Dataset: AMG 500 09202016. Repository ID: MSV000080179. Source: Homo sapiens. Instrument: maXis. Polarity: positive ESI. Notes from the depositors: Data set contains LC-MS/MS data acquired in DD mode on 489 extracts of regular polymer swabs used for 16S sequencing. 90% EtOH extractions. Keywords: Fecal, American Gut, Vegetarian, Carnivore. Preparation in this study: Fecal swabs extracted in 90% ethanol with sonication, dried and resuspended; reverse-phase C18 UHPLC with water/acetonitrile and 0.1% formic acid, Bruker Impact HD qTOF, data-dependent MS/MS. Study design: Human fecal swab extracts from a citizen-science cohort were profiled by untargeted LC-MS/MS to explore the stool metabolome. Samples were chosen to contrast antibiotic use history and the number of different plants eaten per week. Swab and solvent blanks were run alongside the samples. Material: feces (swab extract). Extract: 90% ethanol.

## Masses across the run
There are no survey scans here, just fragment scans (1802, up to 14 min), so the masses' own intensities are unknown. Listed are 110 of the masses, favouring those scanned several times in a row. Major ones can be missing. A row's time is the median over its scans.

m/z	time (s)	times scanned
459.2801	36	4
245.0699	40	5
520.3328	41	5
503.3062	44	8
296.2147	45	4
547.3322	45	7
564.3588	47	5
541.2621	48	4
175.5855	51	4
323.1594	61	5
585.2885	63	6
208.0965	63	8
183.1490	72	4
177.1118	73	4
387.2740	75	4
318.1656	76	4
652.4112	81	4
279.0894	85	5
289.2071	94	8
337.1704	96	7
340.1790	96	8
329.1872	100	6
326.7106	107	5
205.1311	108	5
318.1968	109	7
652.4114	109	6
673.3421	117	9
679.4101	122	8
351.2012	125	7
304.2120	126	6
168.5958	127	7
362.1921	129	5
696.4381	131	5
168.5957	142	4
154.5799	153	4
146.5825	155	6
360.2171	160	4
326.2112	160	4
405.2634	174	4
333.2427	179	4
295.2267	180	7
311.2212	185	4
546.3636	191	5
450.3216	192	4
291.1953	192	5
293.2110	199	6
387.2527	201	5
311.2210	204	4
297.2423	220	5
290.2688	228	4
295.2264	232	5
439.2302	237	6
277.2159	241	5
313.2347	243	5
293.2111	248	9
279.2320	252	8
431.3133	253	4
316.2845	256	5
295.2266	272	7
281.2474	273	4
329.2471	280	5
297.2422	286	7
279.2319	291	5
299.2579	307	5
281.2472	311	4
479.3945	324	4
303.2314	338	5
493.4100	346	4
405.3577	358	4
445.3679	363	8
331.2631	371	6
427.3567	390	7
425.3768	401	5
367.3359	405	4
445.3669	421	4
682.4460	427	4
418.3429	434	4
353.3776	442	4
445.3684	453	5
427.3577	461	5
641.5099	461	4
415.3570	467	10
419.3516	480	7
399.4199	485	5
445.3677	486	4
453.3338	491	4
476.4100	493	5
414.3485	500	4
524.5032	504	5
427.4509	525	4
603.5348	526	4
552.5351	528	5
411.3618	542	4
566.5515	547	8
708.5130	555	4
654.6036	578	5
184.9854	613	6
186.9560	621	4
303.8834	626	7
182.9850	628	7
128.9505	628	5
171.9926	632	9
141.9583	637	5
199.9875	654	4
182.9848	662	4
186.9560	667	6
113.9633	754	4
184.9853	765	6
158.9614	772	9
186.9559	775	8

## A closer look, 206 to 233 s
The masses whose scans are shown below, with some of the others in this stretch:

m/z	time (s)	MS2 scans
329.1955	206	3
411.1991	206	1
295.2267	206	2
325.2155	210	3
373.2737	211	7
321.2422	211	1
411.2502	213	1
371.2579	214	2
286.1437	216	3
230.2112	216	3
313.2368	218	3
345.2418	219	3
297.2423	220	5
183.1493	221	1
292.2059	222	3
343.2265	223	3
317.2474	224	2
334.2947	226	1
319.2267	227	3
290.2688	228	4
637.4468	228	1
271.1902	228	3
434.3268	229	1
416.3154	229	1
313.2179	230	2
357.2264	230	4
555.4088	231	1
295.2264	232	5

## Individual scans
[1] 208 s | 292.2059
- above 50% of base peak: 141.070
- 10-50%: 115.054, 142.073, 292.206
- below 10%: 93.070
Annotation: Composition C21H26N+; not identified further. Class: Naphthalenes.

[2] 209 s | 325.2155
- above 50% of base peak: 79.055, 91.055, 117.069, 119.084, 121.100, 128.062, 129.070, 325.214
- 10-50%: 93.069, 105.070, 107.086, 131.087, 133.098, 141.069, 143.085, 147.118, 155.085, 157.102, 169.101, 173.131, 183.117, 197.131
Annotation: Composition C22H29O2+; not identified further.
Candidates, with the chance of each: Iloprost, CC#CCC(C)C(O)C=CC1C(O)CC2CC(=CCCCC(=O)O)CC21 as [M+H-2H2O]+, p=0.16 | CCC=CCC=CCC=CCC=CCC#CC=CC1CCC(=O)O1 as [M+H]+, p=0.07 | none of these, p=0.77

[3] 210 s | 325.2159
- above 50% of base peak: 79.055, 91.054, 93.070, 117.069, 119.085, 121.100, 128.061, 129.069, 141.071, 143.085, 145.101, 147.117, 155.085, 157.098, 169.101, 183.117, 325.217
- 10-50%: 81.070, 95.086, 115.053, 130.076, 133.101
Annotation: Composition C22H29O2+; not identified further.

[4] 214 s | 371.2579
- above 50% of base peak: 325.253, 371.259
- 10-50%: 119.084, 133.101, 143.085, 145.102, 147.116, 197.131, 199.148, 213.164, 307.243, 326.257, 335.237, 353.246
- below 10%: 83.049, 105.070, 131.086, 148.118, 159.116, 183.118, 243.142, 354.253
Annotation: Composition C24H35O3+; not identified further.
Candidates for C24H34O3 [M+H]+, with the chance of each: CC(CCC(=O)O)C1CCC2C3C=CC4C=CCCC4(C)C3CC(=O)C12C (in silico), p=0.10 | 3-Oxo-5beta-chola-8(14),11-dien-24-oic Acid, CC(CCC(=O)O)C1CCC2=C3CCC4CC(=O)CCC4(C)C3C=CC21C, p=0.04 | none of these, p=0.86

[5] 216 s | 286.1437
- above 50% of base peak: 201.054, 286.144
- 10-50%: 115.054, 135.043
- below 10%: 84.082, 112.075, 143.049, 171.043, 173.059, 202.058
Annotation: C17H19NO3, seen as [M+H]+. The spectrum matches Piperine, O=C(C=CC=Cc1ccc2c(c1)OCO2)N1CCCCC1 (MSI level 2).

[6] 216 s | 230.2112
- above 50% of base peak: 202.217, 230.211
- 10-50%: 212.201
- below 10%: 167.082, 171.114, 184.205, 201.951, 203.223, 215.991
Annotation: Likely formula C13H27NO2 ([M+H]+, ion C13H28NO2+).

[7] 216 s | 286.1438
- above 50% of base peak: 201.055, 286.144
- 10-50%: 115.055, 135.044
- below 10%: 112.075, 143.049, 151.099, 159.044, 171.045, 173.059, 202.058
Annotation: Level 2: Piperine | C17H19NO3 | [M+H]+ | O=C(C=CC=Cc1ccc2c(c1)OCO2)N1CCCCC1

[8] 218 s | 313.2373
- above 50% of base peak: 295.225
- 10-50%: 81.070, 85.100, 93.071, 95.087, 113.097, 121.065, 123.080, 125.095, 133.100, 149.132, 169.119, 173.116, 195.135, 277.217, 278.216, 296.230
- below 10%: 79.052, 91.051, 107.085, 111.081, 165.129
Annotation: Composition C18H33O4+; not identified further.

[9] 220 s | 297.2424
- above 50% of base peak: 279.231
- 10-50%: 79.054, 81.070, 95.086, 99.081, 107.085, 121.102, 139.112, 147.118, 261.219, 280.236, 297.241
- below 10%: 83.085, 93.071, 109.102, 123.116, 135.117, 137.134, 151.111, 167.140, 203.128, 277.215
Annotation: Composition C18H33O3+; not identified further.

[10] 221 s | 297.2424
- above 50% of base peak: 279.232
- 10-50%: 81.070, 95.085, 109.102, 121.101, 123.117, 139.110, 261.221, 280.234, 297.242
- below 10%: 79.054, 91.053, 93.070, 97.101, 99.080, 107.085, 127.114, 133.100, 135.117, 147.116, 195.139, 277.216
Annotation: Likely formula C18H32O3 ([M+H]+, ion C18H33O3+).

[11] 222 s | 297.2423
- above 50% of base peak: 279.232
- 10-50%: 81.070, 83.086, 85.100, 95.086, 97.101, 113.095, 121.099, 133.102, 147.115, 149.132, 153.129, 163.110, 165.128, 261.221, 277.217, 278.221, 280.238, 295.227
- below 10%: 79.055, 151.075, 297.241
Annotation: Composition C18H33O3+; not identified further.

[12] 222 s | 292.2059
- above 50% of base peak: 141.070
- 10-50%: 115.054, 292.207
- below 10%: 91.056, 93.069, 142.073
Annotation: Composition C21H26N+; not identified further. Class: Naphthalenes.

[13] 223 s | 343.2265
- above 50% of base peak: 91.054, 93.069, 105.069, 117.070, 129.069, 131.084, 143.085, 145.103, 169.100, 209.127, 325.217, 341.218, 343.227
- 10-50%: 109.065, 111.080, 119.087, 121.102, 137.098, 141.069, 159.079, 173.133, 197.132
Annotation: Composition C22H31O3+; not identified further.

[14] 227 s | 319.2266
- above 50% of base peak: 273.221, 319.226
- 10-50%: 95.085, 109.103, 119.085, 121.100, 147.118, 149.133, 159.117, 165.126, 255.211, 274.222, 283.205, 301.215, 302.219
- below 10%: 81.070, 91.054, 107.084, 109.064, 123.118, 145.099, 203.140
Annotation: Composition C20H31O3+; not identified further. Class: Prenol lipids.

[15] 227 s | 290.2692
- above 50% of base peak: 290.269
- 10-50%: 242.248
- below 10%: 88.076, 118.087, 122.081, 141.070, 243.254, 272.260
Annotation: Best ion formula, uncertain: C16H36NO3+.

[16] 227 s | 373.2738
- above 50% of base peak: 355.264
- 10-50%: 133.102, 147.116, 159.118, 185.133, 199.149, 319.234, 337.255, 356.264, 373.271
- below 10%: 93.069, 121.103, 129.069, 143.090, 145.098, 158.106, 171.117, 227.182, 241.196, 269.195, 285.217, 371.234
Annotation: Composition C24H37O3+; not identified further.

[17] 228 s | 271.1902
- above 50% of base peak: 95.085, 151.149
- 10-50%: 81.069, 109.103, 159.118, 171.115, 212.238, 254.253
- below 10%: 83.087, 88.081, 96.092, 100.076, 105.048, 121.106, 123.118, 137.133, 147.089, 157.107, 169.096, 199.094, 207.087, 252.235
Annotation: Composition C15H27O4+; not identified further.

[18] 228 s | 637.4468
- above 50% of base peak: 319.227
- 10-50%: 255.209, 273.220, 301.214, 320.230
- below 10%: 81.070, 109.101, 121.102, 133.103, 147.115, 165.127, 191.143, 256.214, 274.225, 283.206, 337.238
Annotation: Composition C40H61O6+; not identified further.

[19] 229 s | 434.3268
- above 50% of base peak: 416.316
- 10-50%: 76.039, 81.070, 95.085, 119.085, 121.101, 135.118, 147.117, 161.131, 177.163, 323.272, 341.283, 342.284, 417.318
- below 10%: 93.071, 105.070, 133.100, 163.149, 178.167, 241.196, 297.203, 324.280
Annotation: [M+H]+ of C26H43NO4: Glycolithocholic acid, CC(CCC(=O)NCC(=O)O)C1CCC2C3CCC4CC(O)CCC4(C)C3CCC12C, or an isomer much like it.
Candidates for C26H43NO4 [M+H]+, with the chance of each: Glycolithocholic acid, CC(CCC(=O)NCC(=O)O)C1CCC2C3CCC4CC(O)CCC4(C)C3CCC12C, p=0.30 | CC(CC(O)C(=O)NCC(=O)O)C1CCC2C3CCC4CCCCC4(C)C3CCC12C, p=0.04 | none of these, p=0.66

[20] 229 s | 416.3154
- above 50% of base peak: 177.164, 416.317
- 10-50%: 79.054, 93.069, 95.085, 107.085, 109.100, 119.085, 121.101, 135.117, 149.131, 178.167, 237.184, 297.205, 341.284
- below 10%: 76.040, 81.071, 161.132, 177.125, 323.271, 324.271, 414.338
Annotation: Appears at about the same time as scan 19, and together they fit one molecule, C26H43NO4, as [M+H]+ there and [M+H-H2O]+ here. The ion is then C26H42NO3+.

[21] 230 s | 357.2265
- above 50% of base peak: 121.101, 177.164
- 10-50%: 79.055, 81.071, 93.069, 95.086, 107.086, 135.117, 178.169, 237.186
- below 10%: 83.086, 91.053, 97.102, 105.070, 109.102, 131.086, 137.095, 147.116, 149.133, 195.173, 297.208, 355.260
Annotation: Likely formula C19H32O6 ([M+H]+, ion C19H33O6+).

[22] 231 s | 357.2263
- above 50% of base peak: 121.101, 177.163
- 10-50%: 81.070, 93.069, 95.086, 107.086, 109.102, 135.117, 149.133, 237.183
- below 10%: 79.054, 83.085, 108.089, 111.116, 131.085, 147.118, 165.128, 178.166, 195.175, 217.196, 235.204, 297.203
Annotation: Likely formula C19H32O6 ([M+H]+, ion C19H33O6+).

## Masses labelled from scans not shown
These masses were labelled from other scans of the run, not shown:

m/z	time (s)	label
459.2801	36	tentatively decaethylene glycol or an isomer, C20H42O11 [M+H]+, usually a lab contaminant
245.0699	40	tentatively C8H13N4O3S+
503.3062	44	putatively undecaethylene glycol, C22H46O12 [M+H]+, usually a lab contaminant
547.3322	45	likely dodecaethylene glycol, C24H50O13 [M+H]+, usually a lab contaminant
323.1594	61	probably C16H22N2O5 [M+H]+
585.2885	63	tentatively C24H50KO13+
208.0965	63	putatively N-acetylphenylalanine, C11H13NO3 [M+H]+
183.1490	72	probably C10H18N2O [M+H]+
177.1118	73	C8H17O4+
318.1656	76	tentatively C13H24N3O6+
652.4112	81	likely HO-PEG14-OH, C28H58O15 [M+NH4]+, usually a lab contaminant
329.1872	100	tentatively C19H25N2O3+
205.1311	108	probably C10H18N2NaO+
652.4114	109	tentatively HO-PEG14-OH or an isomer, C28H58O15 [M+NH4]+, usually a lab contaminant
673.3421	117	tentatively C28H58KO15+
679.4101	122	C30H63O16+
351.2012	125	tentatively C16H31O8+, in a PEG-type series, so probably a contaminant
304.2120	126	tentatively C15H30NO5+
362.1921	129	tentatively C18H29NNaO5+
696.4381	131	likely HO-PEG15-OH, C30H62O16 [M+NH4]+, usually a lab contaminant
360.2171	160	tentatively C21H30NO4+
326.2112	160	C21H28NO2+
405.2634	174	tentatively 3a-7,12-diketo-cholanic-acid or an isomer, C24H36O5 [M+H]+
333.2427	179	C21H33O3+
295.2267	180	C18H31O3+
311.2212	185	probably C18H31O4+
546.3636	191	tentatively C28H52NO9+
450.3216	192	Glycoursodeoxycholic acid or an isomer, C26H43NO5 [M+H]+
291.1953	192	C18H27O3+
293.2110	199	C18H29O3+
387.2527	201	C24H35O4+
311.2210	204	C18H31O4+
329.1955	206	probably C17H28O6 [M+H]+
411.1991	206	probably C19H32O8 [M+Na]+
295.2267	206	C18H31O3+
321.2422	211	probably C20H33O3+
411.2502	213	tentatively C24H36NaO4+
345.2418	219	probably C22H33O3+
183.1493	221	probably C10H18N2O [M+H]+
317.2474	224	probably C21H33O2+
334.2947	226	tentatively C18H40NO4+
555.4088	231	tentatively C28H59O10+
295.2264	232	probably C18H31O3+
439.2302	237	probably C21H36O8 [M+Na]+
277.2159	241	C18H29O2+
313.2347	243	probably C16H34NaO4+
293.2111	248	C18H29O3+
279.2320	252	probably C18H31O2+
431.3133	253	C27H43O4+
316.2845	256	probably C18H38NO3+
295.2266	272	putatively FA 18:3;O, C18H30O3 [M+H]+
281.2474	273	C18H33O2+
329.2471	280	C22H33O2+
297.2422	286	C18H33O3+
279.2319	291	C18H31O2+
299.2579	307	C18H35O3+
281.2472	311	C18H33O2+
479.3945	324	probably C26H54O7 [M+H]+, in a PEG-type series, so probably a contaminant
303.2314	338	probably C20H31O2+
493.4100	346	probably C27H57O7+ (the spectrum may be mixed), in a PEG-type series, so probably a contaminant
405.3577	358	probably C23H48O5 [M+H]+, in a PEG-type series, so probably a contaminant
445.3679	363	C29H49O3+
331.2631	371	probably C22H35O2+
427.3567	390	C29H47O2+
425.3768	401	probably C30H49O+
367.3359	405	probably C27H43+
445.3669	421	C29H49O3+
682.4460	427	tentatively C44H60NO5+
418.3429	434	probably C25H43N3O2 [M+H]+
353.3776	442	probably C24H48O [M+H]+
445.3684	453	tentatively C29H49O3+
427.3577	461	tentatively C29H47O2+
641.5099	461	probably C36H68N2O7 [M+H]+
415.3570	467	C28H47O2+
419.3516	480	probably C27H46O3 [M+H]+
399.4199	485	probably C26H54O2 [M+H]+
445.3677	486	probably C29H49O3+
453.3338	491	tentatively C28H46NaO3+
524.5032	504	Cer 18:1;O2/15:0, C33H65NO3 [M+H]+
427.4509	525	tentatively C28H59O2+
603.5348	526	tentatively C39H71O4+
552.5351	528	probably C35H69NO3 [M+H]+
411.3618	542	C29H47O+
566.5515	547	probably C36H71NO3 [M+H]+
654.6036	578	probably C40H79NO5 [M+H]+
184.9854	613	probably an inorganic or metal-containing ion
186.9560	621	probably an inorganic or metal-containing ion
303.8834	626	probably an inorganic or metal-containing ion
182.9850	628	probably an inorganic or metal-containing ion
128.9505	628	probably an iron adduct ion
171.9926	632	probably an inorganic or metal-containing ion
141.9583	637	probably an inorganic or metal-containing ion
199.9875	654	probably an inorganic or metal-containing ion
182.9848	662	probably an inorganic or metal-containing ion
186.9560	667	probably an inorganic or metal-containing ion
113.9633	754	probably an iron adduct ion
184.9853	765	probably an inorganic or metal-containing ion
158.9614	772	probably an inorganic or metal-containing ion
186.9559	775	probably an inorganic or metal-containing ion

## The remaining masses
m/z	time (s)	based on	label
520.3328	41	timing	probably [M+NH4]+ of the molecule that gives 503.3062 (putatively undecaethylene glycol), usually a lab contaminant
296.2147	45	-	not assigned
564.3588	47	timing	probably [M+NH4]+ of the molecule that gives 547.3322 (likely dodecaethylene glycol), usually a lab contaminant
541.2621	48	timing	probably [M+K]+ of the molecule that gives 503.3062 (putatively undecaethylene glycol), usually a lab contaminant
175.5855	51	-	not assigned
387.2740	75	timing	probably [2M+Na]+ of the molecule that gives 183.1490 (C10H18N2O)
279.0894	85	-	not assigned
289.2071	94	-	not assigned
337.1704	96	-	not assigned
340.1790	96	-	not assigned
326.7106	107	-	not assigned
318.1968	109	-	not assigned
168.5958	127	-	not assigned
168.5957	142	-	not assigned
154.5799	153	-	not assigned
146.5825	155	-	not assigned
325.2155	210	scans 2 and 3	C22H29O2+
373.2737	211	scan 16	C24H37O3+
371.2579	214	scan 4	C24H35O3+
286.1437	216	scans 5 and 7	putatively Piperine, C17H19NO3 [M+H]+
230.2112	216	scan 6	probably C13H27NO2 [M+H]+
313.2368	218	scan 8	C18H33O4+
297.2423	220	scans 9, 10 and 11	probably C18H32O3 [M+H]+
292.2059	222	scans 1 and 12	C21H26N+
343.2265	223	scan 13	C22H31O3+
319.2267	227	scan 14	C20H31O3+
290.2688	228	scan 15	tentatively C16H36NO3+
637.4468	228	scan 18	C40H61O6+
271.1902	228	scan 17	C15H27O4+
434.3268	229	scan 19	Glycolithocholic acid or an isomer, C26H43NO4 [M+H]+
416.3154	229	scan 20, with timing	probably [M+H-H2O]+ of the molecule that gives 434.3268 (Glycolithocholic acid or an isomer)
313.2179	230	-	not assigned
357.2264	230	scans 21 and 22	probably C19H32O6 [M+H]+
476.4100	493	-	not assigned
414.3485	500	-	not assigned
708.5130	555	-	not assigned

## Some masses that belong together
- At 44 s, 3 masses probably come from one molecule, putatively undecaethylene glycol (C22H46O12), usually a lab contaminant: 503.3062 [M+H]+, 520.3328 [M+NH4]+ and 541.2621 [M+K]+.
- At 45 s, 2 masses probably come from one molecule, likely dodecaethylene glycol (C24H50O13), usually a lab contaminant: 547.3322 [M+H]+ and 564.3588 [M+NH4]+.
- At 72 s, 2 masses probably come from one molecule, C10H18N2O: 183.1490 [M+H]+ and 387.2740 [2M+Na]+.
- At 229 s, 2 masses probably come from one molecule, Glycolithocholic acid or an isomer (C26H43NO4): 434.3268 [M+H]+ and 416.3154 [M+H-H2O]+.